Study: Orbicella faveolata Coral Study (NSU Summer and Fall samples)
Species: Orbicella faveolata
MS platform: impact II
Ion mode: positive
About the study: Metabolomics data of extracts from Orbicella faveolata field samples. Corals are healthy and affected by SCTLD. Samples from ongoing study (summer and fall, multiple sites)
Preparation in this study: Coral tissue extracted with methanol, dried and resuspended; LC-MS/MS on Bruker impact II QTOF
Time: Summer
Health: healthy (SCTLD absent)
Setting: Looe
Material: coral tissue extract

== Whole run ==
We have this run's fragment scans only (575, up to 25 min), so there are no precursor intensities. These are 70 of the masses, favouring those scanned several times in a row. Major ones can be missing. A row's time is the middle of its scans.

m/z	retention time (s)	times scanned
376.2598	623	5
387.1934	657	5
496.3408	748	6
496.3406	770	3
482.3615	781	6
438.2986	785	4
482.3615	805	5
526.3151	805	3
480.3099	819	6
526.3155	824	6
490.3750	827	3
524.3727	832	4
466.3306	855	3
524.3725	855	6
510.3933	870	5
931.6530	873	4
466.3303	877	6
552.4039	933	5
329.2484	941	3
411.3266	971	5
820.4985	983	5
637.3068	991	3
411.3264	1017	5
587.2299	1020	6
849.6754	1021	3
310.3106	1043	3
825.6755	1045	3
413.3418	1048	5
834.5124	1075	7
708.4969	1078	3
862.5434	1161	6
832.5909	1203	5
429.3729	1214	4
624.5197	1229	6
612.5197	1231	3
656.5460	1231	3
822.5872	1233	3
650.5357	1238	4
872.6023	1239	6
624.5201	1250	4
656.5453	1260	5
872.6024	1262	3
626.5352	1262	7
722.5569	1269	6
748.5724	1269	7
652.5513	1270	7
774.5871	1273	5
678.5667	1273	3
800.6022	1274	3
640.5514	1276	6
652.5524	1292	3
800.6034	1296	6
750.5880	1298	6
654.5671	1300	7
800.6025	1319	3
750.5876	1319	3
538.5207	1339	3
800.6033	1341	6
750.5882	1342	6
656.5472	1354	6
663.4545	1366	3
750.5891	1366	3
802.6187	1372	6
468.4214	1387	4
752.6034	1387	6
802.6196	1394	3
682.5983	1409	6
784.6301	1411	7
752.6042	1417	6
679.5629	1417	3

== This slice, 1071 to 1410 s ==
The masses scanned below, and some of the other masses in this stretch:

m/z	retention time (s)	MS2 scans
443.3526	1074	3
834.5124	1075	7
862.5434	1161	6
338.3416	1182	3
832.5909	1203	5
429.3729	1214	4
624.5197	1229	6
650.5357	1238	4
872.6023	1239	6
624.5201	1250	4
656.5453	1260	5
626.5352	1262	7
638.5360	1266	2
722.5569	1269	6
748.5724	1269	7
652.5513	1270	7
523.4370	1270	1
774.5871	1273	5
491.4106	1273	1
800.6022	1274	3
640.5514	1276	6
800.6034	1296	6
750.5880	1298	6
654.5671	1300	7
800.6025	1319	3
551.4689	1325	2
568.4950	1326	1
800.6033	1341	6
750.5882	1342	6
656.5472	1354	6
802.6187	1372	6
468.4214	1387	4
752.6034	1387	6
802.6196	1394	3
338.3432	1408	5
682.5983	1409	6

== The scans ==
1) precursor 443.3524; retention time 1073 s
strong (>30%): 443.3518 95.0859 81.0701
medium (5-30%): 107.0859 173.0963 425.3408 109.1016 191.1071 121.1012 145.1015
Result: C29H47O3+; most likely C29H46O3 as [M+H]+. No structure assigned. (p = 0.81). Class: Steroids and steroid derivatives.
Possible structures for C29H46O3 [M+H]+ (probability): CC(CCC(C)C1CCC2C3=CC(=O)C4(O)CC(O)CCC4(C)C3CCC21C)C1CC1C 7% | CC(CCC(C)C1CCC2C1(C)CCC1C23C=CC2(CC(O)CCC12C)OO3)C1CC1C 5% | none of these 88%
Peak formulas, by exact mass: 81.0701 = C6H9+ | 95.0859 = C7H11+ | 107.0859 = C8H11+ | 109.1016 = C8H13+ | 121.1012 = C9H13+ | 145.1015 = C11H13+ | 173.0963 = C12H13O+ | 191.1071 = C12H15O2+ | 425.3408 = C29H45O2+ | 443.3518 = C29H47O3+ (precursor)

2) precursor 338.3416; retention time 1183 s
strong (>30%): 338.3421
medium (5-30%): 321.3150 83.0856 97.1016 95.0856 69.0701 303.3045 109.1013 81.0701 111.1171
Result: C22H44NO+; most likely C22H43NO as [M+H]+. No structure assigned. (p = 0.98). Class: Fatty Acyls.
Peak formulas, by exact mass: 69.0701 = C5H9+ | 81.0701 = C6H9+ | 83.0856 = C6H11+ | 95.0856 = C7H11+ | 97.1016 = C7H13+ | 109.1013 = C8H13+ | 111.1171 = C8H15+ | 303.3045 = C22H39+ | 321.3150 = C22H41O+ | 338.3421 = C22H44NO+ (precursor)

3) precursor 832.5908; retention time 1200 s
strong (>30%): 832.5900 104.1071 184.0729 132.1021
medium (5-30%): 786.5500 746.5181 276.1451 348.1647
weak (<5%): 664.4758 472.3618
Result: [M+H]+ of PC 40:7, C48H82NO8P (rule-based lipid annotation).
Peak formulas, by exact mass: 104.1071 = C5H14NO+ | 132.1021 = C6H14NO2+ | 746.5181 = C43H73NO7P+ | 832.5900 = C48H83NO8P+ (precursor)

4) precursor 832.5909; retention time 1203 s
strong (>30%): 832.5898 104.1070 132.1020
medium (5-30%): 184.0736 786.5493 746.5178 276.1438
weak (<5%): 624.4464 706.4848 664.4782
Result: [M+H]+ of PC 40:7, C48H82NO8P (rule-based lipid annotation).
Peak formulas, by exact mass: 104.1070 = C5H14NO+ | 132.1020 = C6H14NO2+ | 184.0736 = C5H15NO4P+ | 706.4848 = C40H69NO7P+ | 746.5178 = C43H73NO7P+ | 786.5493 = C46H77NO7P+ | 832.5898 = C48H83NO8P+ (precursor)

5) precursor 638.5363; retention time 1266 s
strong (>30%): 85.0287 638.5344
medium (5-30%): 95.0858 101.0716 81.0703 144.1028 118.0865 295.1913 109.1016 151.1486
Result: Formula only (level 4): ion C38H72NO6+; adduct uncertain.
Peak formulas, by exact mass: 81.0703 = C6H9+ | 85.0287 = C4H5O2+ | 95.0858 = C7H11+ | 109.1016 = C8H13+ | 151.1486 = C11H19+ | 295.1913 = C17H27O4+ | 638.5344 = C38H72NO6+ (precursor)

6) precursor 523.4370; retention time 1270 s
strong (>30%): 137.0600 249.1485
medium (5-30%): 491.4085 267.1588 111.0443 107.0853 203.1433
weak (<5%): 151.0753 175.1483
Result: Tentative composition C32H59O5+. This ion alone may not settle the call. (p = 0.69).
Peak formulas, by exact mass: 107.0853 = C8H11+ | 111.0443 = C6H7O2+ | 137.0600 = C8H9O2+ | 151.0753 = C9H11O2+ | 203.1433 = C14H19O+ | 249.1485 = C15H21O3+ | 267.1588 = C15H23O4+

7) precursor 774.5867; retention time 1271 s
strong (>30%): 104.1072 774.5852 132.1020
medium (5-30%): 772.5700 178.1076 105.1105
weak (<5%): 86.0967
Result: [M+H]+ of C46H79NO8. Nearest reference: DGCC 36:5; the fit is partial. Sum composition; the individual chains are not resolved. Class: DGCC betaine lipid.
Peak formulas, by exact mass: 104.1072 = C5H14NO+ | 132.1020 = C6H14NO2+ | 178.1076 = C7H16NO4+ | 774.5852 = C46H80NO8+ (precursor)

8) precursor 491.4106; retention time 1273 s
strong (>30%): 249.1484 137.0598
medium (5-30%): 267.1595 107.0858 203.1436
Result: Ion formula C31H55O4+; adduct and structure open. (p = 0.92).
Peak formulas, by exact mass: 107.0858 = C8H11+ | 137.0598 = C8H9O2+ | 203.1436 = C14H19O+ | 249.1484 = C15H21O3+ | 267.1595 = C15H23O4+

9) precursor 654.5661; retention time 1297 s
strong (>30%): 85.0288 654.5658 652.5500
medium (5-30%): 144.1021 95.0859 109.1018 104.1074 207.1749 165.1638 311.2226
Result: Formula candidates: C39H76NO6+ 0.71. Assuming C39H76NO6+: fragments: 311.2226 C18H31O4+, 207.1749 C14H23O+, 165.1638 C12H21+, 109.1018 C8H13+, 95.0859 C7H11+, 85.0288 C4H5O2+.

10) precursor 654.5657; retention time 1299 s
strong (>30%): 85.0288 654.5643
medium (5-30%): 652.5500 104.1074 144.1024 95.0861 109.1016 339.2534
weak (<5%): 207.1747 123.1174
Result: Formula candidates: C39H76NO6+ 0.56. Assuming C39H76NO6+: assigned product ions: 339.2534 C20H35O4+, 109.1016 C8H13+, 95.0861 C7H11+, 85.0288 C4H5O2+.

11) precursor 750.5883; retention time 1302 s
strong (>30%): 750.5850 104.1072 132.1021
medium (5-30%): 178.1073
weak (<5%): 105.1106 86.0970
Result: Formula candidates: C44H80NO8+ 0.85. If right, neutral C44H79NO8, [M+H]+. Assuming C44H80NO8+: assigned product ions: 178.1073 C7H16NO4+, 132.1021 C6H14NO2+, 104.1072 C5H14NO+. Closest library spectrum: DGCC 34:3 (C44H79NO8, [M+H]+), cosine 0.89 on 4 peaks; too weak to name it.

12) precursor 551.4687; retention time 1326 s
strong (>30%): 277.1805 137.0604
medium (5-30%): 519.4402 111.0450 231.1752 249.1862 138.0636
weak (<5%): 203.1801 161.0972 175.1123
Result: Precursor ion composition C34H63O5+; no structure assigned.
Peak formulas, by exact mass: 111.0450 = C6H7O2+ | 137.0604 = C8H9O2+ | 203.1801 = C15H23+ | 231.1752 = C16H23O+ | 249.1862 = C16H25O2+ | 277.1805 = C17H25O3+ | 519.4402 = C33H59O4+

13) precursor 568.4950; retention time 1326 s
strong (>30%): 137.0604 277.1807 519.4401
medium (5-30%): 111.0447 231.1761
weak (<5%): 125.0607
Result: Formula only (level 4): ion C34H66NO5+; adduct uncertain.
Peak formulas, by exact mass: 111.0447 = C6H7O2+ | 137.0604 = C8H9O2+ | 231.1761 = C16H23O+ | 277.1807 = C17H25O3+ | 519.4401 = C33H59O4+

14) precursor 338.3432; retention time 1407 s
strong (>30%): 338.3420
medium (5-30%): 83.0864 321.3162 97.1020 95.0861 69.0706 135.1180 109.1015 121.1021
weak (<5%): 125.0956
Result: Ion formula C22H44NO+; adduct and structure open. (p = 1.00). Class: Fatty Acyls.
Peak formulas, by exact mass: 69.0706 = C5H9+ | 83.0864 = C6H11+ | 95.0861 = C7H11+ | 97.1020 = C7H13+ | 109.1015 = C8H13+ | 121.1021 = C9H13+ | 125.0956 = C8H13O+ | 135.1180 = C10H15+ | 321.3162 = C22H41O+ | 338.3420 = C22H44NO+ (precursor)

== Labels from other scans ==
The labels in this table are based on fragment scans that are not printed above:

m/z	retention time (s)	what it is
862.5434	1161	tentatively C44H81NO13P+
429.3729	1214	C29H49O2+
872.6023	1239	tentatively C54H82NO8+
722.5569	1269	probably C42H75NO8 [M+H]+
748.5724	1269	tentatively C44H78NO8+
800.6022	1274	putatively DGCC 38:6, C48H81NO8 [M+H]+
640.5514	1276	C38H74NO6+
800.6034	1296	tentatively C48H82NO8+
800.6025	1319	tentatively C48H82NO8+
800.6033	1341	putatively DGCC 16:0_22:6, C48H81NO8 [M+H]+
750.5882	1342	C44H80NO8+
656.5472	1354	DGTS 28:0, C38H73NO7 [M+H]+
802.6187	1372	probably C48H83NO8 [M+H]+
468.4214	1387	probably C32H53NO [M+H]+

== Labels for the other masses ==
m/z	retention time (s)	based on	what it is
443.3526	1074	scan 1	probably C29H46O3 [M+H]+
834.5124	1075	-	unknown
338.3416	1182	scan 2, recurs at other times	probably C22H43NO [M+H]+ (perhaps background, or a peak's tail)
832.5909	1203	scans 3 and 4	PC 40:7, C48H82NO8P [M+H]+
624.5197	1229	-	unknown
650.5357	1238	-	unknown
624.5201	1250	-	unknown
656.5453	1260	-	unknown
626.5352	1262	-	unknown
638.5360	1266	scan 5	C38H72NO6+
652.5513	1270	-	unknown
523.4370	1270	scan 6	tentatively C32H59O5+
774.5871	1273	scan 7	tentatively DGCC 36:5 or an isomer, C46H79NO8 [M+H]+
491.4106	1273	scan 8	C31H55O4+
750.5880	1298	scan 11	unknown
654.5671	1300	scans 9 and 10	unknown
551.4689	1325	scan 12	C34H63O5+
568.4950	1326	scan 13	C34H66NO5+
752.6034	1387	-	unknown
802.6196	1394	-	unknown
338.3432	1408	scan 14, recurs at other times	C22H44NO+ (perhaps background, or a peak's tail)
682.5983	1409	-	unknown